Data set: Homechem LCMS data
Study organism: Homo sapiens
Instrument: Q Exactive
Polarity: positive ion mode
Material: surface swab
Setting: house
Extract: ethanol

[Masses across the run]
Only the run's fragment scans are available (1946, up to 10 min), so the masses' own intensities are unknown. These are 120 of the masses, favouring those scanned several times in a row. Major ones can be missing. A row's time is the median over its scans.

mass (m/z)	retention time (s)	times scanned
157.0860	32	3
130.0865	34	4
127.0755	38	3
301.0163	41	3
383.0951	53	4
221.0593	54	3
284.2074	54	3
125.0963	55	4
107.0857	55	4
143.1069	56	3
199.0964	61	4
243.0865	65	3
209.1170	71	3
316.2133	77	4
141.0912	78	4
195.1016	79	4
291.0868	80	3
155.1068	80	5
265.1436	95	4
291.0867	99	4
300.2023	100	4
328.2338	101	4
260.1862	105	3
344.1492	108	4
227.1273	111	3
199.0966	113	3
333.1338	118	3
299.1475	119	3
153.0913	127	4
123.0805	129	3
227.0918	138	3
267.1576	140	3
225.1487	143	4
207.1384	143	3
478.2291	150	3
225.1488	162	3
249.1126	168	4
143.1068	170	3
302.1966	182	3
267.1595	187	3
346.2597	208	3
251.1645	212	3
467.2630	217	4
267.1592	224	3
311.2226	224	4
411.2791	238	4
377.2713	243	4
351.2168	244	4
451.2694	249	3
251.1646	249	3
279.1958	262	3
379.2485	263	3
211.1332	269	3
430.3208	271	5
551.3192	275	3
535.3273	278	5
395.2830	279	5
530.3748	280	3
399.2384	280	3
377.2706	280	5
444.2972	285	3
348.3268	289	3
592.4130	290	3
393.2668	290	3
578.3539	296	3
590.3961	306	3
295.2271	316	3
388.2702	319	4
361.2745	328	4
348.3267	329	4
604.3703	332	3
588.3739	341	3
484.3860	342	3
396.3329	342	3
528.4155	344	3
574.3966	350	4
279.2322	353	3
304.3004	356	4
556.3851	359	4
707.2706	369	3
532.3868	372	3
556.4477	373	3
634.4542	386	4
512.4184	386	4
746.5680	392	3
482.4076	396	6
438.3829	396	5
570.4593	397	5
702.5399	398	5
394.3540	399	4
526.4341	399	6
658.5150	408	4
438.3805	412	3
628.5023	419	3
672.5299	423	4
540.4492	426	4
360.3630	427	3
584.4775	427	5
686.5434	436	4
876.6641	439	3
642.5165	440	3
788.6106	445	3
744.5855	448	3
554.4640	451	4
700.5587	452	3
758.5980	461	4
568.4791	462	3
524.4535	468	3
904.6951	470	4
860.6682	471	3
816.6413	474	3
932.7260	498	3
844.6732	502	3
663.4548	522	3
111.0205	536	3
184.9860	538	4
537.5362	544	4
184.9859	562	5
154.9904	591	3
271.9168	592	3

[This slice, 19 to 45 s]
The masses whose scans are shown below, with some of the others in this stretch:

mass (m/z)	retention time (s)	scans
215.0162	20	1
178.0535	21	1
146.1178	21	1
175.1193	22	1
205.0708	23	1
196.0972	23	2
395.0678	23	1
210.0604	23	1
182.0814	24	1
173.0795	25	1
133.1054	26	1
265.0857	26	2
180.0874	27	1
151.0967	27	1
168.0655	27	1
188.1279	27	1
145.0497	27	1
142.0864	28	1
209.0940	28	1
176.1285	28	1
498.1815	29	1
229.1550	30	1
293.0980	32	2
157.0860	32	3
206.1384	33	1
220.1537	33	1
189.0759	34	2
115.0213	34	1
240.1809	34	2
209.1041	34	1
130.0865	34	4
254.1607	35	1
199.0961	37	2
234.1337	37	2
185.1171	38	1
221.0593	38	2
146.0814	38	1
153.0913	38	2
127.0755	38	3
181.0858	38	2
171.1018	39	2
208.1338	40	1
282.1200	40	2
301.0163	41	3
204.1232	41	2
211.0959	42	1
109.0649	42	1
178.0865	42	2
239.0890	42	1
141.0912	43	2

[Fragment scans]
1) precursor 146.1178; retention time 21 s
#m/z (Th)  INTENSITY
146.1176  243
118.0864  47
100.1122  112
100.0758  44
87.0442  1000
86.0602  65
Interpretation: The ion is C7H16NO2+. Estimated probability 1.00. Class: Carboxylic acids and derivatives.
Fragment ions:
- 86.0602: C4H8NO+
- 87.0442: C4H7O2+
- 100.0758: C5H10NO+
- 100.1122: C6H14N+
- 118.0864: C5H12NO2+
- 146.1176: precursor

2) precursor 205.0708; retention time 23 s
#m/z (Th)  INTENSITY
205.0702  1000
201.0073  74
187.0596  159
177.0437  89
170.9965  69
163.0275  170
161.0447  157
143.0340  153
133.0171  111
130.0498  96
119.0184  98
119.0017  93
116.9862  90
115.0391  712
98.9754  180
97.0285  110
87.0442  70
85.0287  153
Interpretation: The ion is C8H13O6+. Estimated probability 0.99.
Fragment ions:
- 85.0287: C4H5O2+
- 87.0442: C4H7O2+
- 97.0285: C5H5O2+
- 115.0391: C5H7O3+
- 143.0340: C6H7O4+
- 161.0447: C6H9O5+
- 187.0596: C8H11O5+
- 205.0702: precursor

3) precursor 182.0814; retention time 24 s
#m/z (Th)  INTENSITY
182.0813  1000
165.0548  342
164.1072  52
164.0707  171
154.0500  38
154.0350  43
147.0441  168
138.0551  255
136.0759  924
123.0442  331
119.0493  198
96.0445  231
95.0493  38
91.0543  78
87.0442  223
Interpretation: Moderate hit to Tyrosine, NC(Cc1ccc(O)cc1)C(=O)O; C9H11NO3 as [M+H]+. The formula is firmer than the structure. (Carboxylic acids and derivatives).
Fragment ions:
- 91.0543: C7H7+
- 95.0493: C6H7O+
- 119.0493: C8H7O+
- 123.0442: C7H7O2+
- 136.0759: C8H10NO+
- 147.0441: C9H7O2+
- 165.0548: C9H9O3+
- 182.0813: precursor

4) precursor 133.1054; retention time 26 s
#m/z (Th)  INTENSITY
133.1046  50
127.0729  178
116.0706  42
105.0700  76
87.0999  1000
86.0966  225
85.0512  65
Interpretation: The ion is C6H14NO2+. What was isolated is the M+1 isotope of that ion.

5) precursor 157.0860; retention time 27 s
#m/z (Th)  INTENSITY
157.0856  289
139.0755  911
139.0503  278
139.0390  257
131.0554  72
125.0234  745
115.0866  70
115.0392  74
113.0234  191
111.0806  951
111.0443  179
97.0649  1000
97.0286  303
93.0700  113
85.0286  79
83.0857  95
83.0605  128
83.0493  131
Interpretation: The ion is C8H13O3+. Estimated probability 1.00.
Fragment ions:
- 83.0493: C5H7O+
- 83.0857: C6H11+
- 85.0286: C4H5O2+
- 93.0700: C7H9+
- 97.0286: C5H5O2+
- 97.0649: C6H9O+
- 111.0443: C6H7O2+
- 111.0806: C7H11O+
- 113.0234: C5H5O3+
- 115.0392: C5H7O3+
- 139.0755: C8H11O2+
- 157.0856: precursor

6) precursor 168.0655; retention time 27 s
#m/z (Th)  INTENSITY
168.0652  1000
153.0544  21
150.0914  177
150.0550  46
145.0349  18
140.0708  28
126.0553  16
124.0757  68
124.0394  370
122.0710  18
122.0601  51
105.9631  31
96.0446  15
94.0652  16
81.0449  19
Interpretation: The ion is C8H10NO3+. Possibly formed in the source. Estimated probability 0.99.
Fragment ions:
- 94.0652: C6H8N+
- 96.0446: C5H6NO+
- 122.0601: C7H8NO+
- 124.0394: C6H6NO2+
- 124.0757: C7H10NO+
- 126.0553: C6H8NO2+
- 140.0708: C7H10NO2+
- 150.0550: C8H8NO2+
- 168.0652: precursor

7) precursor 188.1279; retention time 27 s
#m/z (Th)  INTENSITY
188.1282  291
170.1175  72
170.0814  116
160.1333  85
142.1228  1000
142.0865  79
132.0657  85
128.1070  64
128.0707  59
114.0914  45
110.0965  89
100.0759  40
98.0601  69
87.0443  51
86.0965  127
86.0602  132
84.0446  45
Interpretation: The ion is C9H18NO3+. Estimated probability 0.99. Class: Carboxylic acids and derivatives.
Fragment ions:
- 84.0446: C4H6NO+
- 86.0602: C4H8NO+
- 86.0965: C5H12N+
- 87.0443: C4H7O2+
- 98.0601: C5H8NO+
- 100.0759: C5H10NO+
- 110.0965: C7H12N+
- 114.0914: C6H12NO+
- 128.0707: C6H10NO2+
- 128.1070: C7H14NO+
- 132.0657: C5H10NO3+
- 142.0865: C7H12NO2+
- 142.1228: C8H16NO+
- 160.1333: C8H18NO2+
- 170.1175: C9H16NO2+
- 188.1282: precursor
Candidates for C9H19NO4 [M+H-H2O]+, with the chance of each:
- CC(C)CC(NC(C)C(O)O)C(=O)O, p=15%
- CCC(C)C(NC(C)C(O)O)C(=O)O, p=3%
- other, p=82%

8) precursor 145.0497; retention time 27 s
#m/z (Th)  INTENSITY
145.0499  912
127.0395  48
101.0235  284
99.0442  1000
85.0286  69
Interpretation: The ion is C6H9O4+. Estimated probability 1.00.
Fragment ions:
- 85.0286: C4H5O2+
- 99.0442: C5H7O2+
- 101.0235: C4H5O3+
- 127.0395: C6H7O3+
- 145.0499: precursor

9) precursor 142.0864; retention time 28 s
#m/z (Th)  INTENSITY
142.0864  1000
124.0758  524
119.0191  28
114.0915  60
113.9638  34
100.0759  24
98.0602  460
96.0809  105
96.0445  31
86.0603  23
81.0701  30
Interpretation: The ion is C7H12NO2+. Estimated probability 1.00.
Fragment ions:
- 81.0701: C6H9+
- 86.0603: C4H8NO+
- 96.0445: C5H6NO+
- 96.0809: C6H10N+
- 98.0602: C5H8NO+
- 100.0759: C5H10NO+
- 114.0915: C6H12NO+
- 124.0758: C7H10NO+
- 142.0864: precursor

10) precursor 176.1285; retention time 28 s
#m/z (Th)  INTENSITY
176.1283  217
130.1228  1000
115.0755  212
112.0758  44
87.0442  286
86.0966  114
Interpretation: C8H18NO3+; most likely C8H17NO3 as [M+H]+. No structure assigned. Estimated probability 0.99. Class: Carboxylic acids and derivatives.
Fragment ions:
- 86.0966: C5H12N+
- 87.0442: C4H7O2+
- 112.0758: C6H10NO+
- 115.0755: C6H11O2+
- 130.1228: C7H16NO+
- 176.1283: precursor

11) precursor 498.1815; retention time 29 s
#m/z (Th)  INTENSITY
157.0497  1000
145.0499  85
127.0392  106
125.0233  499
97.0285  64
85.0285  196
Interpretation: C19H32NO14+; most likely C19H28O14 as [M+NH4]+. No structure assigned. Estimated probability 0.97.
Fragment ions:
- 85.0285: C4H5O2+
- 97.0285: C5H5O2+
- 125.0233: C6H5O3+
- 127.0392: C6H7O3+
- 145.0499: C6H9O4+
- 157.0497: C7H9O4+
Candidates for C19H28O14 [M+NH4]+, with the chance of each:
- COc1cc(OC2OC(COC3OC(CO)C(O)C(O)C3O)C(O)C(O)C2O)cc(O)c1O (in silico), p=9%
- COc1c(O)cc(OC2OC(COC3OC(CO)C(O)C(O)C3O)C(O)C(O)C2O)cc1O (in silico), p=4%
- other, p=87%

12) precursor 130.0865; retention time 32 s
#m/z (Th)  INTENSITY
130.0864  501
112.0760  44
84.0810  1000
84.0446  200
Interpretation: C6H12NO2+; most likely C6H11NO2 as [M+H]+. No structure assigned. Estimated probability 0.86.
Fragment ions:
- 84.0446: C4H6NO+
- 84.0810: C5H10N+
- 112.0760: C6H10NO+
- 130.0864: precursor

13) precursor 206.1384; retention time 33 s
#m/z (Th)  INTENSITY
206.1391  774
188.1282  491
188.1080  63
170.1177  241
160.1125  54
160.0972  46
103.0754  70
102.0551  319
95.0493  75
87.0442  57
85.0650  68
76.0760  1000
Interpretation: Level 2: Dexpanthenol | C9H19NO4 | [M+H]+ | CC(C)(CO)C(O)C(=O)NCCCO. Belongs to Lipids and lipid-like molecules > Fatty Acyls.
Fragment ions:
- 76.0760: C3H10NO+
- 85.0650: C5H9O+
- 95.0493: C6H7O+
- 102.0551: C4H8NO2+ from *C(=O)NCCCO
- 103.0754: C5H11O2+ from *C(O)C(C)(C)CO
- 170.1177: C9H16NO2+
- 188.1282: C9H18NO3+
- 206.1391: precursor

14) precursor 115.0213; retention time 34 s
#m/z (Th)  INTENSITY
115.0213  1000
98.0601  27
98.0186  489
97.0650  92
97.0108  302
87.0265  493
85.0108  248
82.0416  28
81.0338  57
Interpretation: The ion is C5H7OS+. Estimated probability 1.00.
Fragment ions:
- 81.0338: C5H5O+
- 85.0108: C4H5S+
- 87.0265: C4H7S+
- 97.0108: C5H5S+
- 115.0213: precursor

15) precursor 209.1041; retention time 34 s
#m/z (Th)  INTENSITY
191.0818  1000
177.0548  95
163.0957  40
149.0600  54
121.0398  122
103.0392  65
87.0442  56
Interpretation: Fragments with one fitting formula: 103.0392 C4H7O3+, 87.0442 C4H7O2+.

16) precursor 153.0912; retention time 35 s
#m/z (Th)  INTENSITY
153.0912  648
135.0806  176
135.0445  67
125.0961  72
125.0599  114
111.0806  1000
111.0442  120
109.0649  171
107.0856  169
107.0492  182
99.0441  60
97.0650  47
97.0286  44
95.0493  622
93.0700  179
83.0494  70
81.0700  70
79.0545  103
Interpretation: The ion is C9H13O2+. Estimated probability 1.00.
Fragment ions:
- 79.0545: C6H7+
- 81.0700: C6H9+
- 83.0494: C5H7O+
- 93.0700: C7H9+
- 95.0493: C6H7O+
- 97.0286: C5H5O2+
- 97.0650: C6H9O+
- 99.0441: C5H7O2+
- 107.0492: C7H7O+
- 107.0856: C8H11+
- 109.0649: C7H9O+
- 111.0442: C6H7O2+
- 111.0806: C7H11O+
- 125.0599: C7H9O2+
- 125.0961: C8H13O+
- 135.0806: C9H11O+
- 153.0912: precursor

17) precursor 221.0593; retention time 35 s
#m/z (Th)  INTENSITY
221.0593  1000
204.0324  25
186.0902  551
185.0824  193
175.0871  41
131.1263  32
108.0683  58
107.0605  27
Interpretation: The ion is C10H10ClN4+. Estimated probability 1.00.
Fragment ions:
- 107.0605: C6H7N2+
- 108.0683: C6H8N2+•
- 185.0824: C10H9N4+
- 186.0902: C10H10N4+•
- 204.0324: C10H7ClN3+
- 221.0593: precursor

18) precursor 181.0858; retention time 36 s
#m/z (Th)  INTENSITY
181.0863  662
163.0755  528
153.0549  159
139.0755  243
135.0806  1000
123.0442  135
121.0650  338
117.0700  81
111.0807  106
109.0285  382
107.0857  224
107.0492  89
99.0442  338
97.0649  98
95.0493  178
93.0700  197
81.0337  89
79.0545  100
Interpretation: The ion is C10H13O3+. Estimated probability 1.00.
Fragment ions:
- 79.0545: C6H7+
- 81.0337: C5H5O+
- 93.0700: C7H9+
- 95.0493: C6H7O+
- 97.0649: C6H9O+
- 99.0442: C5H7O2+
- 107.0492: C7H7O+
- 107.0857: C8H11+
- 109.0285: C6H5O2+
- 111.0807: C7H11O+
- 117.0700: C9H9+
- 121.0650: C8H9O+
- 123.0442: C7H7O2+
- 135.0806: C9H11O+
- 139.0755: C8H11O2+
- 153.0549: C8H9O3+
- 163.0755: C10H11O2+
- 181.0863: precursor

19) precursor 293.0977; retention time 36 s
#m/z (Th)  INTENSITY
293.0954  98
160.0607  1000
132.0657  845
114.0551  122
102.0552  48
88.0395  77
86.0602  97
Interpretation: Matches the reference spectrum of EDTA. Formula C10H16N2O8, ion [M+H]+, structure O=C(O)CN(CCN(CC(=O)O)CC(=O)O)CC(=O)O. Belongs to Organic acids and derivatives / Carboxylic acids and derivatives.
Fragment ions:
- 86.0602: C4H8NO+
- 88.0395: C3H6NO2+
- 102.0552: C4H8NO2+
- 114.0551: C5H8NO2+
- 132.0657: C5H10NO3+
- 160.0607: C6H10NO4+ from *CCN(CC(=O)O)CC(=O)O
- 293.0954: precursor

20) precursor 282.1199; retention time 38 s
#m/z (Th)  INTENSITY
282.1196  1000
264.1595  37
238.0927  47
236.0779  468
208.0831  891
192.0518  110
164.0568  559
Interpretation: C11H16N5O4+; most likely C11H15N5O4 as [M+H]+. No structure assigned. Estimated probability 0.95. Class: Imidazopyrimidines.
Fragment ions:
- 164.0568: C6H6N5O+
- 192.0518: C7H6N5O2+
- 208.0831: C8H10N5O2+
- 236.0779: C9H10N5O3+
- 282.1196: precursor

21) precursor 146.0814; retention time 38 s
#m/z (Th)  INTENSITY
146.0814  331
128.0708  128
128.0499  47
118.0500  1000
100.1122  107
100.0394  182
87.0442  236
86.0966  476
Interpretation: C6H12NO3+; most likely C6H11NO3 as [M+H]+. No structure assigned. Estimated probability 0.99. Class: Carboxylic acids and derivatives.
Fragment ions:
- 87.0442: C4H7O2+
- 100.0394: C4H6NO2+
- 118.0500: C4H8NO3+
- 128.0708: C6H10NO2+
- 146.0814: precursor

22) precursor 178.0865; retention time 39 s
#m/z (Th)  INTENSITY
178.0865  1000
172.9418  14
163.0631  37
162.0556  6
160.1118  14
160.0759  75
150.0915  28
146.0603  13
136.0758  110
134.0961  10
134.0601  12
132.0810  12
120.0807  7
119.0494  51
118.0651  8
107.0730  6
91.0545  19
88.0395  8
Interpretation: The ion is C10H12NO2+. Estimated probability 1.00.
Fragment ions:
- 88.0395: C3H6NO2+
- 91.0545: C7H7+
- 118.0651: C8H8N+
- 119.0494: C8H7O+
- 120.0807: C8H10N+
- 132.0810: C9H10N+
- 134.0601: C8H8NO+
- 134.0961: C9H12N+
- 136.0758: C8H10NO+
- 146.0603: C9H8NO+
- 150.0915: C9H12NO+
- 160.0759: C10H10NO+
- 162.0556: C9H8NO2+
- 163.0631: C9H9NO2+•
- 178.0865: precursor

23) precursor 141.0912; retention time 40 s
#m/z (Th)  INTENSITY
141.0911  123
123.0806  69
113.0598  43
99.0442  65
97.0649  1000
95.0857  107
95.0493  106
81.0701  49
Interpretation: The ion is C8H13O2+. Estimated probability 1.00.
Fragment ions:
- 81.0701: C6H9+
- 95.0493: C6H7O+
- 95.0857: C7H11+
- 97.0649: C6H9O+
- 99.0442: C5H7O2+
- 113.0598: C6H9O2+
- 123.0806: C8H11O+
- 141.0911: precursor

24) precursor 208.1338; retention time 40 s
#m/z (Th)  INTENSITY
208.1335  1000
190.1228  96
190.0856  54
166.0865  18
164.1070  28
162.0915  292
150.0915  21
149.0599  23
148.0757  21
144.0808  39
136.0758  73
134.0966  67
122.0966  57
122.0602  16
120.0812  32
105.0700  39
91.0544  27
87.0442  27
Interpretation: The ion is C12H18NO2+. Estimated probability 0.99.
Fragment ions:
- 87.0442: C4H7O2+
- 91.0544: C7H7+
- 105.0700: C8H9+
- 120.0812: C8H10N+
- 122.0602: C7H8NO+
- 122.0966: C8H12N+
- 134.0966: C9H12N+
- 136.0758: C8H10NO+
- 144.0808: C10H10N+
- 148.0757: C9H10NO+
- 149.0599: C9H9O2+
- 150.0915: C9H12NO+
- 162.0915: C10H12NO+
- 164.1070: C10H14NO+
- 166.0865: C9H12NO2+
- 190.1228: C12H16NO+
- 208.1335: precursor

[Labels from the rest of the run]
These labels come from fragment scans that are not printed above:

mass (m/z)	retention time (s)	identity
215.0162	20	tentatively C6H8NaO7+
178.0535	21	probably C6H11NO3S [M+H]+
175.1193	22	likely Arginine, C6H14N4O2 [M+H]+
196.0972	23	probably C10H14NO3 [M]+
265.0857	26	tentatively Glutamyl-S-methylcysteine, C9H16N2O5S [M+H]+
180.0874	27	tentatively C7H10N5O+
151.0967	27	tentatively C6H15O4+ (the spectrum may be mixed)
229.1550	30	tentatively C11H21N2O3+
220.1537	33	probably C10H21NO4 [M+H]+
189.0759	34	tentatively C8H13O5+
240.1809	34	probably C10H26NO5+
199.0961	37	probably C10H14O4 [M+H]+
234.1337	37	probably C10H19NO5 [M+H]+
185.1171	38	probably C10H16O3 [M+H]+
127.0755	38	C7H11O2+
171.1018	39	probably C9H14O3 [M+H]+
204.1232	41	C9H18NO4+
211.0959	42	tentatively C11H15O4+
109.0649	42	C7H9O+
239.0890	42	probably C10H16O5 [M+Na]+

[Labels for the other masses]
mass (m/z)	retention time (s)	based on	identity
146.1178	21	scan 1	C7H16NO2+
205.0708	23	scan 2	C8H13O6+
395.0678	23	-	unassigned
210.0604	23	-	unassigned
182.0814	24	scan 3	tentatively Tyrosine or an isomer, C9H11NO3 [M+H]+
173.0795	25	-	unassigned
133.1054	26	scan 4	perhaps an isotope peak of C6H14NO2+
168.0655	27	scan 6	C8H10NO3+
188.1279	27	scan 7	C9H18NO3+
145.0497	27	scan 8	C6H9O4+
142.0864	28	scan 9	C7H12NO2+
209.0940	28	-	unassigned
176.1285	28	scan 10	probably C8H17NO3 [M+H]+
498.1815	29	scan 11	probably C19H28O14 [M+NH4]+
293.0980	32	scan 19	putatively EDTA, C10H16N2O8 [M+H]+, usually a lab contaminant
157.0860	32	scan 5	C8H13O3+
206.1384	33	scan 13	putatively Dexpanthenol, C9H19NO4 [M+H]+
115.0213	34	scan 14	C5H7OS+
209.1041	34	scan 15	unassigned
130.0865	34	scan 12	probably C6H11NO2 [M+H]+
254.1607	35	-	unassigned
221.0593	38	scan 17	C10H10ClN4+
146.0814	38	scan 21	probably C6H11NO3 [M+H]+
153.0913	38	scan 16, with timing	probably [M+H-H2O]+ of the molecule that gives 171.1018 (C9H14O3)
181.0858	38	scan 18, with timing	probably [M+H-H2O]+ of the molecule that gives 199.0961 (C10H14O4)
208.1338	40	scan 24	C12H18NO2+
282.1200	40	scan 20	probably C11H15N5O4 [M+H]+
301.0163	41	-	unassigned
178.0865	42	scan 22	C10H12NO2+
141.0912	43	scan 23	C8H13O2+

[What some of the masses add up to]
- At 37 s, 2 masses probably come from one molecule, C10H14O4: 199.0961 [M+H]+ and 181.0858 [M+H-H2O]+.
- At 39 s, 2 masses probably come from one molecule, C9H14O3: 171.1018 [M+H]+ and 153.0913 [M+H-H2O]+.